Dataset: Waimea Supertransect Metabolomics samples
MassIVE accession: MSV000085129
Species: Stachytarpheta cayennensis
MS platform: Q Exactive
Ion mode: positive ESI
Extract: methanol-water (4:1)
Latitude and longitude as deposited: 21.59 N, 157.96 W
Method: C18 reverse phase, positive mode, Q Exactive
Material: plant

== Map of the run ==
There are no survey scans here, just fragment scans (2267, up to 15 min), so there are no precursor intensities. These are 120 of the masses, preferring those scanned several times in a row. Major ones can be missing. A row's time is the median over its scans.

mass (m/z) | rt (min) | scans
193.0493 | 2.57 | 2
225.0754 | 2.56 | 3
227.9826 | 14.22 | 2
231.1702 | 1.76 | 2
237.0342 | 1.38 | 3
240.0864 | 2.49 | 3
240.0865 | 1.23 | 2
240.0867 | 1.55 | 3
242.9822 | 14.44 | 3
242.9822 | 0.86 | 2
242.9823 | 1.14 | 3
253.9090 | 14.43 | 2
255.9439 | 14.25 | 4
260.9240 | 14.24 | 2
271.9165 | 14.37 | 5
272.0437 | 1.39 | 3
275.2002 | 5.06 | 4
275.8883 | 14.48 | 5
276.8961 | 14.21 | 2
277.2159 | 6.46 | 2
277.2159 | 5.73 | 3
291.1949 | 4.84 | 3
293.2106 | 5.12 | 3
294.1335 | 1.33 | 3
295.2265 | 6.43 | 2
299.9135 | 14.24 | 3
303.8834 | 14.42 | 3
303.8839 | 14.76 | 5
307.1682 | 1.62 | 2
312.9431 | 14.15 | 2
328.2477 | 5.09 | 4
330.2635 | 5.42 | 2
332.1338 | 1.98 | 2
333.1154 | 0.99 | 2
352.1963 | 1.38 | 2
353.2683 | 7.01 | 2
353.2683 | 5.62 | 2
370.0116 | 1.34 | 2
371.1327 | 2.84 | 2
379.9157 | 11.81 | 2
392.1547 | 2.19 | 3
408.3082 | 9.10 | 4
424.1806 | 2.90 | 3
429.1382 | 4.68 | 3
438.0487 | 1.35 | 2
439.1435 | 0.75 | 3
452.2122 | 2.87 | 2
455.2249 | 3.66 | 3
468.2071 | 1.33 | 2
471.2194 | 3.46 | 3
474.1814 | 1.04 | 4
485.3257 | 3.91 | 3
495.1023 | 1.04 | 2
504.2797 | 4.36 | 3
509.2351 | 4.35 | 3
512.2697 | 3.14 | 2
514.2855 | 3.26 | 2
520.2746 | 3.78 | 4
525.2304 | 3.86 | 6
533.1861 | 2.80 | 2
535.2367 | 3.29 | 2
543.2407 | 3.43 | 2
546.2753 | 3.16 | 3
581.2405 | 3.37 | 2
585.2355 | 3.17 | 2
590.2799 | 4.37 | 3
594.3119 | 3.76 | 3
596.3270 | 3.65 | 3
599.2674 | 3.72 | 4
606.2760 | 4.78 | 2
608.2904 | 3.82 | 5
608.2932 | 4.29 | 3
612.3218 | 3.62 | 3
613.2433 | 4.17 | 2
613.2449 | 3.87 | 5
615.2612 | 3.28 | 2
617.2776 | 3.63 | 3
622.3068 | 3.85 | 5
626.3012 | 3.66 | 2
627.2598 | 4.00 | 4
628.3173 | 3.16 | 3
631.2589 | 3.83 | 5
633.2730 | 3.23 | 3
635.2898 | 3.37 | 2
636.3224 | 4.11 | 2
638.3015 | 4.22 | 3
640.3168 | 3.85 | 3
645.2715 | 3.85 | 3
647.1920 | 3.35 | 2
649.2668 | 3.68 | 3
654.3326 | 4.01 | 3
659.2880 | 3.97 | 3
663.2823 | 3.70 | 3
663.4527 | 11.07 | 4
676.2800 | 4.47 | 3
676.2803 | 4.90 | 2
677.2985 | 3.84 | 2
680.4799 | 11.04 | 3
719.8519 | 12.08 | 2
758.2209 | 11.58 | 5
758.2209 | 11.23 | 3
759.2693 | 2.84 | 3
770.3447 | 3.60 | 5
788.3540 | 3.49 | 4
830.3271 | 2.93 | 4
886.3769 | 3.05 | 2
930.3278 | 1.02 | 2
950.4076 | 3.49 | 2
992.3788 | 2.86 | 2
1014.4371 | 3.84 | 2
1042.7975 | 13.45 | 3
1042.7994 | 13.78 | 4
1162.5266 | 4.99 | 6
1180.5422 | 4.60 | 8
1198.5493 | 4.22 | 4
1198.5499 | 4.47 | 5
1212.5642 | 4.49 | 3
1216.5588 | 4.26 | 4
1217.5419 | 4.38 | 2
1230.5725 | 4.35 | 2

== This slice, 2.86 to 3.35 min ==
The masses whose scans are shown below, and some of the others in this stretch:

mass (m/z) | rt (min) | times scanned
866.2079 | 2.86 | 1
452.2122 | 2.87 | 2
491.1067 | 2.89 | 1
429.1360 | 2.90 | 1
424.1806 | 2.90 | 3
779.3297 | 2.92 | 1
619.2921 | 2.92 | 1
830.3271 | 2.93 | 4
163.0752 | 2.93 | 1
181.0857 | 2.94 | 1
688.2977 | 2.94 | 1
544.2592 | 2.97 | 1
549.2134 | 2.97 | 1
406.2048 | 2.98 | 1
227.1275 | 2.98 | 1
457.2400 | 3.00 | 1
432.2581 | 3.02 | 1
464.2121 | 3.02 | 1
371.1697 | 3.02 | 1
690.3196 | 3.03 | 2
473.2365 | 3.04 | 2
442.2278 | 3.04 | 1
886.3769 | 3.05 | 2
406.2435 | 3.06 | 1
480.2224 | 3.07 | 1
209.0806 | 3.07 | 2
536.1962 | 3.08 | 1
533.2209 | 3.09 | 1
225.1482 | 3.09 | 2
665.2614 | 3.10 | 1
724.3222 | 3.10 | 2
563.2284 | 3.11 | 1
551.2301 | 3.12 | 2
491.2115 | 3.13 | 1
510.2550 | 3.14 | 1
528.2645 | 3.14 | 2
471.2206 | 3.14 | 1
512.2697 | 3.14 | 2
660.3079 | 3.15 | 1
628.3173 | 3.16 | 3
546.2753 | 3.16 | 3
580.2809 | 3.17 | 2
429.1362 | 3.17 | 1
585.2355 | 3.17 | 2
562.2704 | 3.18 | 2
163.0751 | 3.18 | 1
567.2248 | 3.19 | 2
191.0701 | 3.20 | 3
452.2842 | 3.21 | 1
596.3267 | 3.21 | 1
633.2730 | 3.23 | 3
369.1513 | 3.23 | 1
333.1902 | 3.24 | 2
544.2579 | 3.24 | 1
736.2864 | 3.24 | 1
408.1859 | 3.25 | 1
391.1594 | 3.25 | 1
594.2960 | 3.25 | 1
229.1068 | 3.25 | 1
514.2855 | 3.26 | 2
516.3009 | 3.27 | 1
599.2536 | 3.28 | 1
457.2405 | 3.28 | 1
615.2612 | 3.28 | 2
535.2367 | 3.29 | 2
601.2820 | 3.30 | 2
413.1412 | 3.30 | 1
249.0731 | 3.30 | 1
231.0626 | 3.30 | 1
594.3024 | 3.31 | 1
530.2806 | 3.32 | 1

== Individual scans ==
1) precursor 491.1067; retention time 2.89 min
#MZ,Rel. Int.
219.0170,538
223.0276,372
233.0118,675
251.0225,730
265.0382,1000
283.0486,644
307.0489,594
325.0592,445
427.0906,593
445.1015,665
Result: Reads as metal adduct ion. Confidence 0.52.

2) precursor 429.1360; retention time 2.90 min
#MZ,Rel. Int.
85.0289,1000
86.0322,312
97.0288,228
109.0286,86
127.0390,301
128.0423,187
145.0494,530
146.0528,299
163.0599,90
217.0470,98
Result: Ion C17H26NaO11+, likely [M+Na]+ of C17H26O11; structure open. Confidence 0.92. Likely class: Prenol lipids. This scan alone may not settle the call.
Possible structures for C17H26O11 [M+Na]+ (probability):
- 0.07 Ipolamiide, COC(=O)C1=COC(OC2OC(CO)C(O)C(O)C2O)C2C(C)(O)CCC12O
- 0.04 Shanzhiside methyl ester, COC(=O)C1=COC(OC2OC(CO)C(O)C(O)C2O)C2C1C(O)CC2(C)O
- 0.89 none of these
Annotated peaks:
- 85.0289 = C4H5O2+
- 97.0288 = C5H5O2+
- 109.0286 = C6H5O2+
- 127.0390 = C6H7O3+
- 145.0494 = C6H9O4+
- 163.0599 = C6H11O5+
- 217.0470 = C10H10NaO4+

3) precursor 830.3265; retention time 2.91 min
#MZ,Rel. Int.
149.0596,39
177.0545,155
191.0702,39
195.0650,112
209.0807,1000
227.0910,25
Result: Ion formula probably C34H56NO22+. This ion alone may not settle the call. Confidence 0.64.
Annotated peaks:
- 177.0545 = C10H9O3+
- 195.0650 = C10H11O4+
- 209.0807 = C11H13O4+

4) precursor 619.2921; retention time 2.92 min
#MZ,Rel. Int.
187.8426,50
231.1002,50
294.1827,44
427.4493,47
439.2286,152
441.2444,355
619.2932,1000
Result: Composition C27H48NaO14+; not identified further. This scan alone may not settle the call.

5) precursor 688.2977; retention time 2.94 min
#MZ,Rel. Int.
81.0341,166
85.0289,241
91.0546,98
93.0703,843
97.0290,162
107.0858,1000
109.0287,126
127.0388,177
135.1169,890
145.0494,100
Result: Fragments with one fitting formula: 145.0494 C6H9O4+, 135.1169 C10H15+, 127.0388 C6H7O3+, 109.0287 C6H5O2+, 107.0858 C8H11+, 97.0290 C5H5O2+, 93.0703 C7H9+, 91.0546 C7H7+, 85.0289 C4H5O2+. Formula: undetermined. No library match.

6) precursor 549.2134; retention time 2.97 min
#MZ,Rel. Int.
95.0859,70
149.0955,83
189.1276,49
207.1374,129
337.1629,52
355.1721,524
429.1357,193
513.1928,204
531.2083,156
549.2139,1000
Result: Neutral losses: 2 H2O to 513.1928. Fragments with one fitting formula: 95.0859 C7H11+. Formula: undetermined. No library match.

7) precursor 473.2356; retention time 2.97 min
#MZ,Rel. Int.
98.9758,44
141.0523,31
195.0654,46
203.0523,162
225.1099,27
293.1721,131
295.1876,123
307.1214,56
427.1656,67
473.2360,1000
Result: Ion C21H38NaO10+, likely [M+Na]+ of C21H38O10; structure open. Confidence 0.71. Likely class: Prenol lipids.
Annotated peaks:
- 141.0523 = C5H10NaO3+
- 195.0654 = C10H11O4+
- 203.0523 = C6H12NaO6+
- 225.1099 = C10H18NaO4+
- 293.1721 = C15H26NaO4+
- 295.1876 = C15H28NaO4+
- 473.2360 = C21H38NaO10+ precursor

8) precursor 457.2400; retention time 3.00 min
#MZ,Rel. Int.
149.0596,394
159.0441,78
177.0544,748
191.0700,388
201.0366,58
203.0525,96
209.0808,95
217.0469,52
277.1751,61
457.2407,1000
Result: Formula candidates: C21H38NaO9+, score 0.17. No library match.

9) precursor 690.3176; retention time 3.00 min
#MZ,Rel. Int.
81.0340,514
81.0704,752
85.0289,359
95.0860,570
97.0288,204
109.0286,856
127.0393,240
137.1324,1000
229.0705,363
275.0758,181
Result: Ion C28H52NO18+, likely [M+NH4]+ of C28H48O18; structure open. Confidence 0.77.
Annotated peaks:
- 81.0340 = C5H5O+
- 81.0704 = C6H9+
- 85.0289 = C4H5O2+
- 95.0860 = C7H11+
- 97.0288 = C5H5O2+
- 109.0286 = C6H5O2+
- 127.0393 = C6H7O3+
- 137.1324 = C10H17+
- 229.0705 = C10H13O6+
- 275.0758 = C11H15O8+

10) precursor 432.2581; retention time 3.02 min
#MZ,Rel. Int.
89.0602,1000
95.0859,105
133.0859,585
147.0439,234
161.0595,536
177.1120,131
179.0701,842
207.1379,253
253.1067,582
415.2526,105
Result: Ion C21H38NO8+, likely [M+NH4]+ of C21H34O8; structure open. Confidence 0.72.
Annotated peaks:
- 89.0602 = C4H9O2+
- 95.0859 = C7H11+
- 133.0859 = C6H13O3+
- 147.0439 = C9H7O2+
- 161.0595 = C10H9O2+
- 177.1120 = C8H17O4+
- 179.0701 = C10H11O3+
- 207.1379 = C13H19O2+

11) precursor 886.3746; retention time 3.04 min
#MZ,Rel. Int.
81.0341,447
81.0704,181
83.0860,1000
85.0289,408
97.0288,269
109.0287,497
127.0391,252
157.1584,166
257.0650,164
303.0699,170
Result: Fragments with one fitting formula: 157.1584 C10H21O+, 127.0391 C6H7O3+, 109.0287 C6H5O2+, 97.0288 C5H5O2+, 85.0289 C4H5O2+, 83.0860 C6H11+, 81.0704 C6H9+, 81.0341 C5H5O+. Formula: undetermined. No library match.

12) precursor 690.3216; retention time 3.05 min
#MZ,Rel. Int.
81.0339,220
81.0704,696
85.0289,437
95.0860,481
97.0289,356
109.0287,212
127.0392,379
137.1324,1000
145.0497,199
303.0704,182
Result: Fragments with one fitting formula: 145.0497 C6H9O4+, 137.1324 C10H17+, 127.0392 C6H7O3+, 109.0287 C6H5O2+, 97.0289 C5H5O2+, 95.0860 C7H11+, 85.0289 C4H5O2+, 81.0704 C6H9+, 81.0339 C5H5O+. Formula: undetermined. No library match.

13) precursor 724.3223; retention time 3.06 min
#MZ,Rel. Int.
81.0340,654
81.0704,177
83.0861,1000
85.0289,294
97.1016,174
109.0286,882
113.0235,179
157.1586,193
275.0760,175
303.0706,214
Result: Formula candidates: C28H54NO20+, score 0.66. Under C28H54NO20+: assigned ions: 303.0706 C12H15O9+, 275.0760 C11H15O8+, 157.1586 C10H21O+, 113.0235 C5H5O3+, 109.0286 C6H5O2+, 97.1016 C7H13+, 85.0289 C4H5O2+, 83.0861 C6H11+, 81.0704 C6H9+, 81.0340 C5H5O+. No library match.

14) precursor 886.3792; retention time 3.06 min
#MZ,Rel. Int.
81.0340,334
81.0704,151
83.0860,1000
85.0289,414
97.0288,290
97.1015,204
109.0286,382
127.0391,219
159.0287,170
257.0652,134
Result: Fragments with one fitting formula: 159.0287 C6H7O5+, 127.0391 C6H7O3+, 109.0286 C6H5O2+, 97.1015 C7H13+, 97.0288 C5H5O2+, 85.0289 C4H5O2+, 83.0860 C6H11+, 81.0704 C6H9+, 81.0340 C5H5O+. Formula: undetermined. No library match.

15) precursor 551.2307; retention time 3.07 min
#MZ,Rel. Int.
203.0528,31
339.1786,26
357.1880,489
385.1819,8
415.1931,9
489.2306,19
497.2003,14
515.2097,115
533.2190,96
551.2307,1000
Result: Ion C22H40NaO14+, likely [M+Na]+ of C22H40O14; structure open. Confidence 0.73.
Annotated peaks:
- 203.0528 = C6H12NaO6+
- 339.1786 = C16H28NaO6+
- 357.1880 = C16H30NaO7+
- 551.2307 = C22H40NaO14+ precursor

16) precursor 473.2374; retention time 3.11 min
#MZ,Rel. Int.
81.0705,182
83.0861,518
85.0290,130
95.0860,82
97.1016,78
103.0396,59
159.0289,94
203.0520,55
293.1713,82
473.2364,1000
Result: Fragments with one fitting formula: 159.0289 C6H7O5+, 97.1016 C7H13+, 95.0860 C7H11+, 83.0861 C6H11+. Formula: undetermined. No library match.

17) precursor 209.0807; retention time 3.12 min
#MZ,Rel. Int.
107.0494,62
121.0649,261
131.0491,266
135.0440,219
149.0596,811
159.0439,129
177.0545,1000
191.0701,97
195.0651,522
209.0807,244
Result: Composition C11H13O4+; not identified further. Confidence 1.00.
Annotated peaks:
- 107.0494 = C7H7O+
- 121.0649 = C8H9O+ loss of C3H4O3
- 131.0491 = C9H7O+ loss of C2H6O3
- 135.0440 = C8H7O2+ loss of C3H6O2
- 149.0596 = C9H9O2+ loss of C2H4O2
- 159.0439 = C10H7O2+
- 177.0545 = C10H9O3+ loss of CH4O
- 191.0701 = C11H11O3+ loss of H2O
- 195.0651 = C10H11O4+ loss of CH2
- 209.0807 = C11H13O4+ precursor

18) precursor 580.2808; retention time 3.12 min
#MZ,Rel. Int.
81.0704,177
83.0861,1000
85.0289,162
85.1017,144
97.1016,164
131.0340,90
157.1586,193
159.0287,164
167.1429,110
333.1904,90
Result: Ion formula probably C22H46NO16+. Confidence 0.50.
Annotated peaks:
- 81.0704 = C6H9+
- 83.0861 = C6H11+
- 85.0289 = C4H5O2+
- 85.1017 = C6H13+
- 97.1016 = C7H13+
- 131.0340 = C5H7O4+
- 157.1586 = C10H21O+
- 159.0287 = C6H7O5+
- 167.1429 = C11H19O+

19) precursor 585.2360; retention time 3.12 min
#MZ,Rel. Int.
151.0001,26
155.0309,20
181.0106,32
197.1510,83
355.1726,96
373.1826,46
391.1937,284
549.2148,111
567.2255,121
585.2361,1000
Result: Ion formula probably C22H42NaO16+. This ion alone may not settle the call. Confidence 0.80.
Annotated peaks:
- 155.0309 = C5H8NaO4+
- 197.1510 = C10H22NaO2+
- 355.1726 = C16H28NaO7+
- 373.1826 = C16H30NaO8+
- 391.1937 = C16H32NaO9+
- 567.2255 = C22H40NaO15+ loss of H2O
- 585.2361 = C22H42NaO16+ precursor

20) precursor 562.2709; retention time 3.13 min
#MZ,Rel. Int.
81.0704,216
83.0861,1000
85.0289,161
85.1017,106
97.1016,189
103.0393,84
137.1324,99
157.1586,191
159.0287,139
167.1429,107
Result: Ion C22H44NO15+, likely [M+NH4]+ of C22H40O15; structure open. Confidence 0.82.
Annotated peaks:
- 81.0704 = C6H9+
- 83.0861 = C6H11+
- 85.0289 = C4H5O2+
- 85.1017 = C6H13+
- 97.1016 = C7H13+
- 103.0393 = C4H7O3+
- 137.1324 = C10H17+
- 157.1586 = C10H21O+
- 159.0287 = C6H7O5+
- 167.1429 = C11H19O+

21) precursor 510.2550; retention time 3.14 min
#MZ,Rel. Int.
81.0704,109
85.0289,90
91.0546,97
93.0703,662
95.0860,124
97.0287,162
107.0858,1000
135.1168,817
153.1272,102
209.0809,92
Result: Ion formula probably C22H40NO12+. This ion alone may not settle the call. Confidence 0.86.
Annotated peaks:
- 81.0704 = C6H9+
- 85.0289 = C4H5O2+
- 91.0546 = C7H7+
- 93.0703 = C7H9+
- 95.0860 = C7H11+
- 97.0287 = C5H5O2+
- 107.0858 = C8H11+
- 135.1168 = C10H15+
- 153.1272 = C10H17O+
- 209.0809 = C11H13O4+

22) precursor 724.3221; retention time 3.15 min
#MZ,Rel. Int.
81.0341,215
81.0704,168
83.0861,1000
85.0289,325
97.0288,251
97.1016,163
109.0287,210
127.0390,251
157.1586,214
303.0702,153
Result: Fragments with one fitting formula: 157.1586 C10H21O+, 127.0390 C6H7O3+, 109.0287 C6H5O2+, 97.1016 C7H13+, 97.0288 C5H5O2+, 85.0289 C4H5O2+, 83.0861 C6H11+, 81.0704 C6H9+. Formula candidates: C41H46N3O9+, score 0.14. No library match.

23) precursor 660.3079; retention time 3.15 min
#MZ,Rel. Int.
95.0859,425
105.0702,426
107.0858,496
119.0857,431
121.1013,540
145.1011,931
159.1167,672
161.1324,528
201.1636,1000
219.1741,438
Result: Fragments with one fitting formula: 161.1324 C12H17+, 159.1167 C12H15+, 145.1011 C11H13+, 121.1013 C9H13+, 119.0857 C9H11+, 107.0858 C8H11+, 105.0702 C8H9+, 95.0859 C7H11+. Formula candidates: C27H50NO17+, score 0.16; C38H47NO7P+, score 0.14. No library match.

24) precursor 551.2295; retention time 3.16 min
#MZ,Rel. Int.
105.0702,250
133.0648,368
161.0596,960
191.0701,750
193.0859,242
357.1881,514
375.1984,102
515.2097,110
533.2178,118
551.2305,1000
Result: Ion formula probably C22H40NaO14+. This scan alone may not settle the call. Confidence 0.65.
Annotated peaks:
- 105.0702 = C8H9+
- 133.0648 = C9H9O+
- 161.0596 = C10H9O2+
- 191.0701 = C11H11O3+
- 193.0859 = C11H13O3+
- 357.1881 = C16H30NaO7+
- 375.1984 = C16H32NaO8+
- 551.2305 = C22H40NaO14+ precursor

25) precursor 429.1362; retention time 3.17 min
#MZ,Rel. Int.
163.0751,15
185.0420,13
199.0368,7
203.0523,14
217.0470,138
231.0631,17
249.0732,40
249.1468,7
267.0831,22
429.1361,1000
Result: Ion C17H26NaO11+, likely [M+Na]+ of C17H26O11; structure open. Confidence 0.99. Likely class: Prenol lipids.
Possible structures for C17H26O11 [M+Na]+ (probability):
- 0.08 Ipolamiide, COC(=O)C1=COC(OC2OC(CO)C(O)C(O)C2O)C2C(C)(O)CCC12O
- 0.04 Shanzhiside methyl ester, COC(=O)C1=COC(OC2OC(CO)C(O)C(O)C2O)C2C1C(O)CC2(C)O
- 0.88 none of these
Annotated peaks:
- 163.0751 = C10H11O2+
- 185.0420 = C6H10NaO5+
- 203.0523 = C6H12NaO6+
- 217.0470 = C10H10NaO4+
- 231.0631 = C11H12NaO4+
- 249.0732 = C11H14NaO5+
- 249.1468 = C13H22NaO3+
- 429.1361 = C17H26NaO11+ precursor

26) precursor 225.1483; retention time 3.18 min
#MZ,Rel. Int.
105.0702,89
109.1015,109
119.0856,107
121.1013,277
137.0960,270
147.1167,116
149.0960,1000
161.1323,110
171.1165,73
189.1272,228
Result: Ion C13H21O3+, likely [M+H]+ of C13H20O3; structure open. Confidence 0.93.
Annotated peaks:
- 105.0702 = C8H9+
- 109.1015 = C8H13+
- 119.0856 = C9H11+
- 121.1013 = C9H13+
- 137.0960 = C9H13O+ loss of C4H8O2
- 147.1167 = C11H15+ loss of C2H6O3
- 149.0960 = C10H13O+ loss of C3H8O2
- 161.1323 = C12H17+ loss of CH2O2 + H2O
- 171.1165 = C13H15+ loss of 3 H2O
- 189.1272 = C13H17O+ loss of 2 H2O

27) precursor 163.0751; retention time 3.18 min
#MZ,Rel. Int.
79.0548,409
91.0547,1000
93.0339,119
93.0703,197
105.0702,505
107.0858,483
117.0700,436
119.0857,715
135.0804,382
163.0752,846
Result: Composition C10H11O2+; not identified further. Confidence 1.00.
Annotated peaks:
- 79.0548 = C6H7+ loss of C4H4O2
- 91.0547 = C7H7+ loss of C3H4O2
- 93.0339 = C6H5O+ loss of C4H6O
- 93.0703 = C7H9+ loss of C3H2O2
- 105.0702 = C8H9+ loss of C2H2O2
- 107.0858 = C8H11+ loss of C2O2
- 117.0700 = C9H9+ loss of CH2O2
- 119.0857 = C9H11+ loss of CO2
- 135.0804 = C9H11O+ loss of CO
- 163.0752 = C10H11O2+ precursor

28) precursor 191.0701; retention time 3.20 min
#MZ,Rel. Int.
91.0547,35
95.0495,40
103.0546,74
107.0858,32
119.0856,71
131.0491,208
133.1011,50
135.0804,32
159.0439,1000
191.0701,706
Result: Composition C11H11O3+; not identified further. Confidence 1.00.
Annotated peaks:
- 95.0495 = C6H7O+ loss of C5H4O2
- 103.0546 = C8H7+ loss of C3H4O3
- 119.0856 = C9H11+ loss of C2O3
- 131.0491 = C9H7O+ loss of C2H4O2
- 159.0439 = C10H7O2+ loss of CH4O
- 191.0701 = C11H11O3+ precursor

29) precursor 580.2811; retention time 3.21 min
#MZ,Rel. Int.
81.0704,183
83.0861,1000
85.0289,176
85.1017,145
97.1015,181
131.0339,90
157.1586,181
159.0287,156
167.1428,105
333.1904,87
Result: Ion formula probably C22H46NO16+. Confidence 0.50.
Annotated peaks:
- 81.0704 = C6H9+
- 83.0861 = C6H11+
- 85.0289 = C4H5O2+
- 85.1017 = C6H13+
- 97.1015 = C7H13+
- 131.0339 = C5H7O4+
- 157.1586 = C10H21O+
- 159.0287 = C6H7O5+
- 167.1428 = C11H19O+

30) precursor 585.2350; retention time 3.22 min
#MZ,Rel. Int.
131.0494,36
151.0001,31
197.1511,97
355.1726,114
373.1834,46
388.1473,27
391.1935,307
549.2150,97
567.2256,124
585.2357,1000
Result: Ion formula probably C22H42NaO16+. This ion alone may not settle the call. Confidence 0.57.
Annotated peaks:
- 131.0494 = C9H7O+
- 197.1511 = C10H22NaO2+
- 355.1726 = C16H28NaO7+
- 373.1834 = C16H30NaO8+
- 391.1935 = C16H32NaO9+
- 567.2256 = C22H40NaO15+ loss of H2O
- 585.2357 = C22H42NaO16+ precursor

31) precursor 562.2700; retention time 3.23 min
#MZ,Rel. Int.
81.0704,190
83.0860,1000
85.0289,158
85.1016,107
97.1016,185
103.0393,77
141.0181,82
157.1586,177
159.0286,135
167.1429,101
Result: Ion C22H44NO15+, likely [M+NH4]+ of C22H40O15; structure open. Confidence 0.82.
Annotated peaks:
- 81.0704 = C6H9+
- 83.0860 = C6H11+
- 85.0289 = C4H5O2+
- 85.1016 = C6H13+
- 97.1016 = C7H13+
- 103.0393 = C4H7O3+
- 141.0181 = C6H5O4+
- 157.1586 = C10H21O+
- 159.0286 = C6H7O5+
- 167.1429 = C11H19O+

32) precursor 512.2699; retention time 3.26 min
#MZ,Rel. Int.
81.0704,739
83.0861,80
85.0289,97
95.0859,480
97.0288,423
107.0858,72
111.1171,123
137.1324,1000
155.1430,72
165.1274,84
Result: Ion C22H42NO12+, likely [M+NH4]+ of C22H38O12; structure open. Confidence 0.99. Likely class: Fatty Acyls.
Annotated peaks:
- 81.0704 = C6H9+
- 83.0861 = C6H11+
- 85.0289 = C4H5O2+
- 95.0859 = C7H11+
- 97.0288 = C5H5O2+
- 107.0858 = C8H11+
- 111.1171 = C8H15+
- 137.1324 = C10H17+
- 155.1430 = C10H19O+
- 165.1274 = C11H17O+

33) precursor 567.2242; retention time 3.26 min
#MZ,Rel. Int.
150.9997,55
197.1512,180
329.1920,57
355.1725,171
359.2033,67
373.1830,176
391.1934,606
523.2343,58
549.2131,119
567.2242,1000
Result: Elutes with scan 20, and together they fit one molecule, C22H40O15, as [M+NH4]+ there and [M+Na]+ here. That would make the ion C22H40NaO15+.
Annotated peaks:
- 150.9997 = C5H4NaO4+
- 197.1512 = C10H22NaO2+
- 355.1725 = C16H28NaO7+
- 373.1830 = C16H30NaO8+
- 391.1934 = C16H32NaO9+
- 567.2242 = C22H40NaO15+ precursor

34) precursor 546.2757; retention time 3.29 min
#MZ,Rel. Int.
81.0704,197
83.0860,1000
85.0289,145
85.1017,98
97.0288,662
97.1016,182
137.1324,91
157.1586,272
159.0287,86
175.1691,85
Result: This mass peaks at the same time as that of scan 15, and the two masses fit one molecule, C22H40O14, as [M+Na]+ there and [M+NH4]+ here. The ion is then C22H44NO14+.
Annotated peaks:
- 81.0704 = C6H9+
- 83.0860 = C6H11+
- 85.0289 = C4H5O2+
- 85.1017 = C6H13+
- 97.0288 = C5H5O2+
- 97.1016 = C7H13+
- 137.1324 = C10H17+
- 157.1586 = C10H21O+
- 159.0287 = C6H7O5+
- 175.1691 = C10H23O2+

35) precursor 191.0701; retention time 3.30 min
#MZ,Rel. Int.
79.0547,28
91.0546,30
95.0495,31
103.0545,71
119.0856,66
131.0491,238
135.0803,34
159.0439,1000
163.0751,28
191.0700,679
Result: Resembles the [M+H-H2O]+ spectrum of Sinapyl alcohol (COc1cc(C=CCO)cc(OC)c1O, m/z 193.0859); the precursor differs by -H2. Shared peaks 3, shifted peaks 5. That gives C11H11O3+. The link is tentative.
Annotated peaks:
- 79.0547 = C6H7+
- 91.0546 = C7H7+
- 95.0495 = C6H7O+ loss of C5H4O2
- 103.0545 = C8H7+ loss of C3H4O3
- 119.0856 = C9H11+ loss of C2O3
- 131.0491 = C9H7O+ loss of C2H4O2
- 135.0803 = C9H11O+ loss of C2O2
- 159.0439 = C10H7O2+ loss of CH4O
- 163.0751 = C10H11O2+ loss of CO
- 191.0700 = C11H11O3+ precursor

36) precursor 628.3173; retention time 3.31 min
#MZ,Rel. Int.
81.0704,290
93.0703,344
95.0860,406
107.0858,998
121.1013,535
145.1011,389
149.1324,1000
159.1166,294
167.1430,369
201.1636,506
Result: Ion C27H50NO15+, likely [M+NH4]+ of C27H46O15; structure open. Confidence 0.98.
Annotated peaks:
- 81.0704 = C6H9+
- 93.0703 = C7H9+
- 95.0860 = C7H11+
- 107.0858 = C8H11+
- 121.1013 = C9H13+
- 145.1011 = C11H13+
- 149.1324 = C11H17+
- 159.1166 = C12H15+
- 167.1430 = C11H19O+
- 201.1636 = C15H21+

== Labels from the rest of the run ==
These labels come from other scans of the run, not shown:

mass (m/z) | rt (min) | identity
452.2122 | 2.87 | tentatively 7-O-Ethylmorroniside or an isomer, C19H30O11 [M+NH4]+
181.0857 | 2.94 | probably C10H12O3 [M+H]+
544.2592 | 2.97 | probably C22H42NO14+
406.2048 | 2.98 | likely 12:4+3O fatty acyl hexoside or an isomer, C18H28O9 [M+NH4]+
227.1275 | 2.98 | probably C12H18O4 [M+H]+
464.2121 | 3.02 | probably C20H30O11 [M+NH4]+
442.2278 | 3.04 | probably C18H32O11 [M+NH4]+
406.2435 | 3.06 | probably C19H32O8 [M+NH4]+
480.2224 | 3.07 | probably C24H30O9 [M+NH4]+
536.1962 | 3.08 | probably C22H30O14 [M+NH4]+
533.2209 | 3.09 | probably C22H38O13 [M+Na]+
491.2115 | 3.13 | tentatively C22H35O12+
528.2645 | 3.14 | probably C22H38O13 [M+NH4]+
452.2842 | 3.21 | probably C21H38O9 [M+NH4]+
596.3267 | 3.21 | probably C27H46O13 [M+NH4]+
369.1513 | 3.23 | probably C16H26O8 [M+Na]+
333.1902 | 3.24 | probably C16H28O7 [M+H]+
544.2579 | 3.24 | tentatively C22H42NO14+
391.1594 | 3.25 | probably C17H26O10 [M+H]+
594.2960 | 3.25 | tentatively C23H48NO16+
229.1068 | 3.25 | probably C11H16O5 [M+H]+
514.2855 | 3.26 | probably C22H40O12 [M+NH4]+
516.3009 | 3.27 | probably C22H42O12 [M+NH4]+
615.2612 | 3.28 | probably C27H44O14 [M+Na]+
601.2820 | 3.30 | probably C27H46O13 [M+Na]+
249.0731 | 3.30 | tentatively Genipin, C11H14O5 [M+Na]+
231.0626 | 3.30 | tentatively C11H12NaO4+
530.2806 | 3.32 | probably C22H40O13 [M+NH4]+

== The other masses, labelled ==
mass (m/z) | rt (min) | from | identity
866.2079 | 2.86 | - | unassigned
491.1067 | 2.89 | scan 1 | probably a metal adduct ion
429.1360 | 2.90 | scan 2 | probably C17H26O11 [M+Na]+
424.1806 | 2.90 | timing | probably [M+NH4]+ of the molecule that gives 429.1360 (C17H26O11)
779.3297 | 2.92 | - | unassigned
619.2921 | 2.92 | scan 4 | probably C27H48NaO14+
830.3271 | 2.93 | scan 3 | tentatively C34H56NO22+
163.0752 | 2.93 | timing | probably [M+H-H2O]+ of the molecule that gives 181.0857 (C10H12O3)
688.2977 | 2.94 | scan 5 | unassigned
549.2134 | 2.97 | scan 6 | unassigned
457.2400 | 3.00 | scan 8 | unassigned
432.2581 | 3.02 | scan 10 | probably C21H34O8 [M+NH4]+
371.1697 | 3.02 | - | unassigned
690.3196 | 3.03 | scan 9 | probably C28H48O18 [M+NH4]+
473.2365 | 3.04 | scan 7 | probably C21H38O10 [M+Na]+
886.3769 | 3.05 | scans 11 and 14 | unassigned
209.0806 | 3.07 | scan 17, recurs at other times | C11H13O4+ (perhaps background, or a peak's tail)
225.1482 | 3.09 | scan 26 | probably C13H20O3 [M+H]+
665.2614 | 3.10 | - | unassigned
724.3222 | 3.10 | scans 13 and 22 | unassigned
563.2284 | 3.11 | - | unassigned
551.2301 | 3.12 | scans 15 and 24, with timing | probably [M+Na]+ of the molecule that gives 546.2753 (C22H40O14)
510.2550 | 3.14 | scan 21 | tentatively C22H40NO12+
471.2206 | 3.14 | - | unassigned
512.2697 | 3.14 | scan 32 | probably C22H38O12 [M+NH4]+
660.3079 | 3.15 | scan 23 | unassigned
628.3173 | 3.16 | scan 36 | probably C27H46O15 [M+NH4]+
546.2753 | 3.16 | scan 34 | probably C22H40O14 [M+NH4]+
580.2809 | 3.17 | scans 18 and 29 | tentatively C22H46NO16+
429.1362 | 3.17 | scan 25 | probably C17H26O11 [M+Na]+
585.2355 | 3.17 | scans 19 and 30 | tentatively C22H42NaO16+
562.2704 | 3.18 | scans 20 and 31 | probably C22H40O15 [M+NH4]+
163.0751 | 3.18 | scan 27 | C10H11O2+
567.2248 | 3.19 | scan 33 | tentatively C22H40NaO15+
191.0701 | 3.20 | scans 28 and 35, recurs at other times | C11H11O3+ (perhaps background, or a peak's tail)
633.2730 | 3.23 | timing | probably [M+Na]+ of the molecule that gives 628.3173 (C27H46O15)
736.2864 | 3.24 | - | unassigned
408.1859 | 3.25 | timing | probably [M+NH4]+ of the molecule that gives 391.1594 (C17H26O10)
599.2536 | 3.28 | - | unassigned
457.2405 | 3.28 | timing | probably [M+Na]+ of the molecule that gives 452.2842 (C21H38O9)
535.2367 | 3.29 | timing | probably [M+Na]+ of the molecule that gives 530.2806 (C22H40O13)
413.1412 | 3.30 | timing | probably [M+Na]+ of the molecule that gives 391.1594 (C17H26O10)
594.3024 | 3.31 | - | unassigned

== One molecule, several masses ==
- At 2.90 min, 2 masses probably come from one molecule, C17H26O11: 429.1360 [M+Na]+ and 424.1806 [M+NH4]+.
- At 2.94 min, 2 masses probably come from one molecule, C10H12O3: 181.0857 [M+H]+ and 163.0752 [M+H-H2O]+.
- At 3.16 min, 2 masses probably come from one molecule, C27H46O15: 628.3173 [M+NH4]+ and 633.2730 [M+Na]+.
- At 3.16 min, 2 masses probably come from one molecule, C22H40O14: 546.2753 [M+NH4]+ and 551.2301 [M+Na]+.
- At 3.21 min, 2 masses probably come from one molecule, C21H38O9: 452.2842 [M+NH4]+ and 457.2405 [M+Na]+.
- At 3.25 min, 3 masses probably come from one molecule, C17H26O10: 391.1594 [M+H]+, 413.1412 [M+Na]+ and 408.1859 [M+NH4]+.
- At 3.32 min, 2 masses probably come from one molecule, C22H40O13: 530.2806 [M+NH4]+ and 535.2367 [M+Na]+.